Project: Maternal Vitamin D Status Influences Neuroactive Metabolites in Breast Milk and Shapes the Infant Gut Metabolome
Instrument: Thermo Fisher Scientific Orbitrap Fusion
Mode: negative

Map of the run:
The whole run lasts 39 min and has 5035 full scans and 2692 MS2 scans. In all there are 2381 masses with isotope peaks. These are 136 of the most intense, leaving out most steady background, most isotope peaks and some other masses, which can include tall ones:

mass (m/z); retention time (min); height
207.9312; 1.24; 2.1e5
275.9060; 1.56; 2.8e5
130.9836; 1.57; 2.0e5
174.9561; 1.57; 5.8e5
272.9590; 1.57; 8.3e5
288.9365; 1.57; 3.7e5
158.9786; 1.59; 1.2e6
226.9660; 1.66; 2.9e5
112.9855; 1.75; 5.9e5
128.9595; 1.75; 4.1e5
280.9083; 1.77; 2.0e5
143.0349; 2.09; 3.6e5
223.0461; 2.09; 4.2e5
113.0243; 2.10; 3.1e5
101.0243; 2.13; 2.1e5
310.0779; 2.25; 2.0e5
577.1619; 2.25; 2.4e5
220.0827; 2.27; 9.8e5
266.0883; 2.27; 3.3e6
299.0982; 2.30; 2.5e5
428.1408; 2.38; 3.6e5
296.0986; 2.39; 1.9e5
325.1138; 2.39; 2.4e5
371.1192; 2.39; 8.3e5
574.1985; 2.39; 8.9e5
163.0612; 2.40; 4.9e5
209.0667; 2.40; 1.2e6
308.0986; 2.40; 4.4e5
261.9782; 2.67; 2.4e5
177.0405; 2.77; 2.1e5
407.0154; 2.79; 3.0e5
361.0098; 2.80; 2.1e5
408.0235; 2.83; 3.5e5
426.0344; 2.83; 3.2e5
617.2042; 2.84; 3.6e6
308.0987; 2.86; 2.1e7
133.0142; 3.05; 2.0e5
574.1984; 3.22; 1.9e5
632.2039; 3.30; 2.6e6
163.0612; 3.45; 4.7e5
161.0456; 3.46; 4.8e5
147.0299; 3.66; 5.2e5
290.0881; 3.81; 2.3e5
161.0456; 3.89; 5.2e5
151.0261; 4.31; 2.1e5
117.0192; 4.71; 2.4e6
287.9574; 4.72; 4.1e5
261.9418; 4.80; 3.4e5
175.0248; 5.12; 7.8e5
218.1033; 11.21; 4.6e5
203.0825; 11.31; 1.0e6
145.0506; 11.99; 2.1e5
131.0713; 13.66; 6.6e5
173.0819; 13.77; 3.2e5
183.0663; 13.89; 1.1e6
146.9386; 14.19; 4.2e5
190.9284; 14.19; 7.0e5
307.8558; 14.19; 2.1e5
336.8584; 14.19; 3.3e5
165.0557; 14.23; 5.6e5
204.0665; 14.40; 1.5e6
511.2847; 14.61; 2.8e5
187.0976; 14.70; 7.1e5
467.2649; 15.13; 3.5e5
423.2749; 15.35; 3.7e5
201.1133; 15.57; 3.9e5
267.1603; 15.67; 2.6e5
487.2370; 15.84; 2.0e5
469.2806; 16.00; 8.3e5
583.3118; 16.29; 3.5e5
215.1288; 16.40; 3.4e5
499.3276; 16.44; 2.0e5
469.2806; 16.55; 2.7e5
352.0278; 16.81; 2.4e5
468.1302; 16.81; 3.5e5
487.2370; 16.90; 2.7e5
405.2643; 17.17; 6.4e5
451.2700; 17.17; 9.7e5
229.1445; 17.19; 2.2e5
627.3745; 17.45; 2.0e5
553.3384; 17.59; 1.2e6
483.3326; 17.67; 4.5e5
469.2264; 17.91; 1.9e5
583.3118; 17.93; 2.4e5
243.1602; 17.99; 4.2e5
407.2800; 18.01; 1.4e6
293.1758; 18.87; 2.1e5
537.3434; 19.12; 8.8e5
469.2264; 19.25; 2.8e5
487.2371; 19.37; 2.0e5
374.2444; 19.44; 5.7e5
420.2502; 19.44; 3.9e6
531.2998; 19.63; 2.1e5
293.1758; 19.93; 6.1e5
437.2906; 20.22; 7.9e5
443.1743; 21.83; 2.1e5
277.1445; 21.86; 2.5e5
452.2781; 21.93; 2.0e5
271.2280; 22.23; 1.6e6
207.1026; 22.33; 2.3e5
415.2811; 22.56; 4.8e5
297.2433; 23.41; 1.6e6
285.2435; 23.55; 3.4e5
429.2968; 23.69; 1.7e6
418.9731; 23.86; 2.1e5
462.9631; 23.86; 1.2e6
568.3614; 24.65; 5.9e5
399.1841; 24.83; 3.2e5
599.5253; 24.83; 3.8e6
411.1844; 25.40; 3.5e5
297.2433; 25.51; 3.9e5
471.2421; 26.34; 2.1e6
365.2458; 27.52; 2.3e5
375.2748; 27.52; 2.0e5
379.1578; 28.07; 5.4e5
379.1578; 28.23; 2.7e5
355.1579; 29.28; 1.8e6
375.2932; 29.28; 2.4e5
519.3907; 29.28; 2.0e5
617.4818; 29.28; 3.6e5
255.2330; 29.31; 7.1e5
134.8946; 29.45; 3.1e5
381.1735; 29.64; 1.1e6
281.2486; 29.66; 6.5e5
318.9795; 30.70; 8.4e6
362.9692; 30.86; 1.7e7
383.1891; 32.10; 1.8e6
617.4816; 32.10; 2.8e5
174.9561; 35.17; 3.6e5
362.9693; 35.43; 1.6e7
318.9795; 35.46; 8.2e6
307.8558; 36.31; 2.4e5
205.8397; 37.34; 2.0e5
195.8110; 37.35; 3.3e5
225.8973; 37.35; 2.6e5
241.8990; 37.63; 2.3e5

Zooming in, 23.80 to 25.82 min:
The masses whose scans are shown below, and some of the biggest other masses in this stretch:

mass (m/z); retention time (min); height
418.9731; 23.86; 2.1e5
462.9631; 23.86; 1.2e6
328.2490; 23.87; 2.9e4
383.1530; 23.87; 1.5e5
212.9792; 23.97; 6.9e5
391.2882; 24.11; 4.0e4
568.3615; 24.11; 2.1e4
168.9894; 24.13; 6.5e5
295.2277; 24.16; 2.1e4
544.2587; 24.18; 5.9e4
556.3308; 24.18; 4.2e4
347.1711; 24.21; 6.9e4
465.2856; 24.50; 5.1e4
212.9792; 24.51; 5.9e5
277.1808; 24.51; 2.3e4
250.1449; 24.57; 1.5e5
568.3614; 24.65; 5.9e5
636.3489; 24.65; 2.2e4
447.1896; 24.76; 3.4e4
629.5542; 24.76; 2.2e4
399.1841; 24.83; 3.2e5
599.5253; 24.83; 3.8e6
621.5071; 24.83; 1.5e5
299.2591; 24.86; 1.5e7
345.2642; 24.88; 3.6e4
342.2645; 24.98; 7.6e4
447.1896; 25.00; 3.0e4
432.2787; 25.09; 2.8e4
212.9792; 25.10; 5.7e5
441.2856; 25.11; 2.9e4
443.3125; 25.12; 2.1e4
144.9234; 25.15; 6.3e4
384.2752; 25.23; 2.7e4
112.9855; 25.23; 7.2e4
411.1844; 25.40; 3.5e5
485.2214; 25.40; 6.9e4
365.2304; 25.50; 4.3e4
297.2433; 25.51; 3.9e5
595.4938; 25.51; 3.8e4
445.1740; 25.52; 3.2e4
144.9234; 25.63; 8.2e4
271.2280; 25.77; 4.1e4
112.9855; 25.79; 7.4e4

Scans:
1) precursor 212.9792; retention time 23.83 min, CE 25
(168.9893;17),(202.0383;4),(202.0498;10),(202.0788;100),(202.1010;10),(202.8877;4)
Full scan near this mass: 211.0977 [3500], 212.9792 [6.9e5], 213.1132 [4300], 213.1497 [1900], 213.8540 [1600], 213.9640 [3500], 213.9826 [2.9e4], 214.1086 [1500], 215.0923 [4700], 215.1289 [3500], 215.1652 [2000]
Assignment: Composition C4F7O2-; not identified further. Some main peaks are unassigned, so the spectrum may be mixed.

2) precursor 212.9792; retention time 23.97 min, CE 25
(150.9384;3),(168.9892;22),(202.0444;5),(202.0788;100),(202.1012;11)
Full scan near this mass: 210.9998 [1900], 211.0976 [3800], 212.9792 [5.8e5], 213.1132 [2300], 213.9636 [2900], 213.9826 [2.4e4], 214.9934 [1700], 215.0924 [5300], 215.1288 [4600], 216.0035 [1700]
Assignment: Composition C4F7O2-; not identified further. Some main peaks are unassigned, so the spectrum may be mixed.

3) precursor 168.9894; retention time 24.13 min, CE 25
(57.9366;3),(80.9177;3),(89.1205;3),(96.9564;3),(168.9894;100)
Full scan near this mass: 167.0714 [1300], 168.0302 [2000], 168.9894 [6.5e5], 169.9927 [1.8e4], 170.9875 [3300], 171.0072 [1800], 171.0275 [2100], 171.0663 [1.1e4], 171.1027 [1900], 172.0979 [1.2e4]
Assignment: Likely inorganic or metal-containing ion. Confidence 0.65.

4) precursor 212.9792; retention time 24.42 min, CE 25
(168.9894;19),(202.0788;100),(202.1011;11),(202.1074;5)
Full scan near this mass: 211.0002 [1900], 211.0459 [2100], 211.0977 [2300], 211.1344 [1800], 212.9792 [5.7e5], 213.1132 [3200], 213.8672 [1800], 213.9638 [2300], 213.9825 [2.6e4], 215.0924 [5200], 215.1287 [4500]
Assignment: Composition C4F7O2-; not identified further. Some main peaks are unassigned, so the spectrum may be mixed.

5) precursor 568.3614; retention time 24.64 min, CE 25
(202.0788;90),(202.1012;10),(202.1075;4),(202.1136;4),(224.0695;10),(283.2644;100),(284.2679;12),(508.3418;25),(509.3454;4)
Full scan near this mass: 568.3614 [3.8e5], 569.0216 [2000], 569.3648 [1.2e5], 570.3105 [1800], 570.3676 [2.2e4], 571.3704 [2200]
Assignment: LPC 18:0, C26H54NO7P, [M+HCOO]-; lysophosphatidylcholine by its class-specific fragments.
Fragment ions: 224.0695: C7H15NO5P-; 283.2644: C18H35O2-; 508.3418: C25H51NO7P- (C2H4O2 lost)

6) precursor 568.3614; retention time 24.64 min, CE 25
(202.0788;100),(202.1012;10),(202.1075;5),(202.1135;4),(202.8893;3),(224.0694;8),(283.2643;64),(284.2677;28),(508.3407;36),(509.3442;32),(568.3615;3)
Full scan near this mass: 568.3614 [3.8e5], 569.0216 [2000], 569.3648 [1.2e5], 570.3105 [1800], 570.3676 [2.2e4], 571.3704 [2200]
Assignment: lysophosphatidylcholine; LPC 18:0; C26H54NO7P; [M+HCOO]-.
Fragment ions: 224.0694: C7H15NO5P-; 283.2643: C18H35O2-; 508.3407: C25H51NO7P- (C2H4O2 lost); 568.3615: precursor

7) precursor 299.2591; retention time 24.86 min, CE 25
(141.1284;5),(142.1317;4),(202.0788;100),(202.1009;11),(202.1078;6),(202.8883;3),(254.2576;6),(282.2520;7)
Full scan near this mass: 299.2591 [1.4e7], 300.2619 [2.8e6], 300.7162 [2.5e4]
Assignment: Composition C18H35O3-; not identified further. Some main peaks are unassigned, so the spectrum may be mixed.

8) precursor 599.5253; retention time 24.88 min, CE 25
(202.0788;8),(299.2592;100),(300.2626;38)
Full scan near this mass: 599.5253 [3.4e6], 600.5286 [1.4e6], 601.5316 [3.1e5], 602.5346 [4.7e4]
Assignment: Elutes with scan 7, and together they fit one molecule, C18H36O3, as [M-H]- there and [2M-H]- here. The ion is then C36H71O6-.
Fragment ions: 299.2592: C18H35O3-

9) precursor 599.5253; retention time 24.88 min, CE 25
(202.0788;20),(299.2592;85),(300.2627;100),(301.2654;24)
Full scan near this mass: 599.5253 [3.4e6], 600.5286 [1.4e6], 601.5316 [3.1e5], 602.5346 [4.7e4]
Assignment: Elutes with scan 7, and the two masses fit one molecule, C18H36O3, as [M-H]- there and [2M-H]- here. That would make the ion C36H71O6-.

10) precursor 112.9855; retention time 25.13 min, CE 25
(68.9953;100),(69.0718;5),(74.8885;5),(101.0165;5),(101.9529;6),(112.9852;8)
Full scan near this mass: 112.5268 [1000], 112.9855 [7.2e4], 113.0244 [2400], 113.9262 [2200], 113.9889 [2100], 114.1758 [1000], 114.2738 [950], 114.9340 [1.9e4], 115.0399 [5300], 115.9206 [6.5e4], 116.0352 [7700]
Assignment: C2F3O2-; most likely C2HF3O2 as [M-H]-. No structure assigned. Confidence 0.98. Likely class: Carboxylic acids and derivatives.
Chance of each structure for C2HF3O2 [M-H]-: 0.48 Trifluoroacetic acid, O=C(O)C(F)(F)F; 0.09 2,2-difluoro-2-hydroxyacetyl fluoride, O=C(F)C(O)(F)F; 0.06 difluoromethyl carbonofluoridate, O=C(F)OC(F)F; 0.37 something else
Fragment ions: 68.9953: CF3- (CO2 lost); 112.9852: precursor

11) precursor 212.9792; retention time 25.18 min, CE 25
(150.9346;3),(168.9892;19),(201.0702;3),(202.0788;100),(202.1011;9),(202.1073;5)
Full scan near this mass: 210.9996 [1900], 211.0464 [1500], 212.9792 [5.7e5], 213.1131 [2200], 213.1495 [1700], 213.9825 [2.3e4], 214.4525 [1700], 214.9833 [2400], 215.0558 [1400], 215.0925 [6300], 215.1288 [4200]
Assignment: Composition C4F7O2-; not identified further. Some main peaks are unassigned, so the spectrum may be mixed.

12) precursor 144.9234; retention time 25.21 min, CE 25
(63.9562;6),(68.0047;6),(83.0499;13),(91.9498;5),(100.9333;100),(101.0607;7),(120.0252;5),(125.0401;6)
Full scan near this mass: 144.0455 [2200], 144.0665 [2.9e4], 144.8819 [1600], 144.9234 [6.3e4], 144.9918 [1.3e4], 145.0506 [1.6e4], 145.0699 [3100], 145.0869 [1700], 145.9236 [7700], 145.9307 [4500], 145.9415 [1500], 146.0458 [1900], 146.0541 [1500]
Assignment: Likely inorganic or metal-containing ion. Confidence 0.80.

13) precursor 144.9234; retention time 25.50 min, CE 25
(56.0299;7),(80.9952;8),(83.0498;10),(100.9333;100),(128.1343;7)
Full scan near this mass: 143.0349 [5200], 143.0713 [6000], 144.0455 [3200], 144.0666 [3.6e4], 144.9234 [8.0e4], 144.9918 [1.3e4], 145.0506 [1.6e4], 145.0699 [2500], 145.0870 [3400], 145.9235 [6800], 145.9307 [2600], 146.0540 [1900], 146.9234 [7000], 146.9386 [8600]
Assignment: Likely inorganic or metal-containing ion. A better scan would help confirm this. Confidence 0.78.

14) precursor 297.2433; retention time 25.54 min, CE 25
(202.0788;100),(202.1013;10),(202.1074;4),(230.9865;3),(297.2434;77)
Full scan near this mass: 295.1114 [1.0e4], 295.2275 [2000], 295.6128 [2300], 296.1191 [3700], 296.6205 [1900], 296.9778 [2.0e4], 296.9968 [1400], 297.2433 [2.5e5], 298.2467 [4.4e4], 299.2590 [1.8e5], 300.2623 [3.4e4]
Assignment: C18H33O3-; most likely C18H34O3 as [M-H]-. No structure assigned. Some main peaks are unassigned, so the spectrum may be mixed.

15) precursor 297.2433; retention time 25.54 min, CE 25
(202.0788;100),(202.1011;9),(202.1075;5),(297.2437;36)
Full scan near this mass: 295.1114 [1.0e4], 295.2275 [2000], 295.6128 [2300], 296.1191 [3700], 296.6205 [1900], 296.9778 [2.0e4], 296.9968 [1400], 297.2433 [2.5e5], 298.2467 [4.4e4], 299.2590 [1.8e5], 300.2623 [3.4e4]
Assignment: C18H33O3-; most likely C18H34O3 as [M-H]-. No structure assigned. Some main peaks are unassigned, so the spectrum may be mixed.

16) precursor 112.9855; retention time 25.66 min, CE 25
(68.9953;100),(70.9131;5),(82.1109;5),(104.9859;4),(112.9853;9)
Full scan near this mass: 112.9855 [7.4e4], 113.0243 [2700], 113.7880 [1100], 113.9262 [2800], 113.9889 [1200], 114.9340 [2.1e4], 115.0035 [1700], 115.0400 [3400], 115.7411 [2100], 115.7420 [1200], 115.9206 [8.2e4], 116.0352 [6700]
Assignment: C2F3O2-; most likely C2HF3O2 as [M-H]-. No structure assigned. Confidence 0.98. Likely class: Carboxylic acids and derivatives.
Chance of each structure for C2HF3O2 [M-H]-: 0.49 Trifluoroacetic acid, O=C(O)C(F)(F)F; 0.10 2,2-difluoro-2-hydroxyacetyl fluoride, O=C(F)C(O)(F)F; 0.05 difluoromethyl carbonofluoridate, O=C(F)OC(F)F; 0.36 something else
Fragment ions: 68.9953: CF3- (CO2 lost); 112.9853: precursor

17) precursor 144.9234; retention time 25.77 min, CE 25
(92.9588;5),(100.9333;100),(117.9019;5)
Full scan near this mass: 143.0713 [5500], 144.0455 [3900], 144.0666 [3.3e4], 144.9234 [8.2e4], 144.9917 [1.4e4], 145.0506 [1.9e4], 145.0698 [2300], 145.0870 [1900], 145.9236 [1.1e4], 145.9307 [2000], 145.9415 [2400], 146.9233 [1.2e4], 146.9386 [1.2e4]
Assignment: Likely inorganic or metal-containing ion. A better scan would help confirm this. Confidence 0.78.

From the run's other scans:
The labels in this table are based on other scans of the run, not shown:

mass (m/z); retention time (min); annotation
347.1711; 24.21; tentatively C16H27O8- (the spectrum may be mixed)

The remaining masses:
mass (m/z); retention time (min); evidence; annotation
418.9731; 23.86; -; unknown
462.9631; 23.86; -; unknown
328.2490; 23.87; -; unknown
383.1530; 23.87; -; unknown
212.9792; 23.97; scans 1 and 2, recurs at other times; probably C4F7O2- (the spectrum may be mixed) (perhaps background, or a peak's tail)
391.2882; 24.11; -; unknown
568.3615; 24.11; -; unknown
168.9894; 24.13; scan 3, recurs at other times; probably an inorganic or metal-containing ion (perhaps background, or a peak's tail)
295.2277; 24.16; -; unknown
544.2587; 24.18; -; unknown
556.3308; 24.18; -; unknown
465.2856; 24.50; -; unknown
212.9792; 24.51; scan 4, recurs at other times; probably C4F7O2- (the spectrum may be mixed) (perhaps background, or a peak's tail)
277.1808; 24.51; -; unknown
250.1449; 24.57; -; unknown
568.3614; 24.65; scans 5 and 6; LPC 18:0, C26H54NO7P [M+HCOO]-
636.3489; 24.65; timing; probably [M+HCOO+HCOONa]- of the molecule that gives 568.3614 (LPC 18:0)
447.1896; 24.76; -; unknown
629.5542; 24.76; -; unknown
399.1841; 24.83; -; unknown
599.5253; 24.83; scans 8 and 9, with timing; probably [2M-H]- of the molecule that gives 299.2591 (C18H36O3)
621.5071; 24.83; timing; probably [2M+Na-2H]- of the molecule that gives 299.2591 (C18H36O3)
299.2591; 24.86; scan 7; probably C18H35O3- (the spectrum may be mixed), which with 345.2642, 599.5253 and 621.5071 fits [M-H]- of C18H36O3
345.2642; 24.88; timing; probably [M+HCOO]- of the molecule that gives 299.2591 (C18H36O3)
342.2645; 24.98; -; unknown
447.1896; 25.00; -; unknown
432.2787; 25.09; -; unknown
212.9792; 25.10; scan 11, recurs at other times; probably C4F7O2- (the spectrum may be mixed) (perhaps background, or a peak's tail)
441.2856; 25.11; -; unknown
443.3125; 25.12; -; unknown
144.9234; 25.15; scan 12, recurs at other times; probably an inorganic or metal-containing ion (perhaps background, or a peak's tail)
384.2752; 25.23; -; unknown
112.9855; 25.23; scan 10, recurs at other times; probably C2HF3O2 [M-H]- (perhaps background, or a peak's tail)
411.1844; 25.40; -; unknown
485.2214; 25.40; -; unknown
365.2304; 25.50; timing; probably [M-H+HCOONa]- of the molecule that gives 297.2433 (C18H34O3)
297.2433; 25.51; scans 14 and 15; probably C18H34O3 [M-H]- (the spectrum may be mixed)
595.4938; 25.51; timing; probably [2M-H]- of the molecule that gives 297.2433 (C18H34O3)
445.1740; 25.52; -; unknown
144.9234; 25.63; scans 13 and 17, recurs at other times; probably an inorganic or metal-containing ion (perhaps background, or a peak's tail)
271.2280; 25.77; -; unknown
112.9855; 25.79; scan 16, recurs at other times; probably C2HF3O2 [M-H]- (perhaps background, or a peak's tail)

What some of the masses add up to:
- At 24.65 min, 2 masses probably come from one molecule, LPC 18:0 (C26H54NO7P): 568.3614 [M+HCOO]- and 636.3489 [M+HCOO+HCOONa]-.
- At 24.86 min, 4 masses probably come from one molecule, C18H36O3: 299.2591 [M-H]-, 345.2642 [M+HCOO]-, 599.5253 [2M-H]- and 621.5071 [2M+Na-2H]-.
- At 25.51 min, 3 masses probably come from one molecule, C18H34O3: 297.2433 [M-H]-, 365.2304 [M-H+HCOONa]- and 595.4938 [2M-H]-.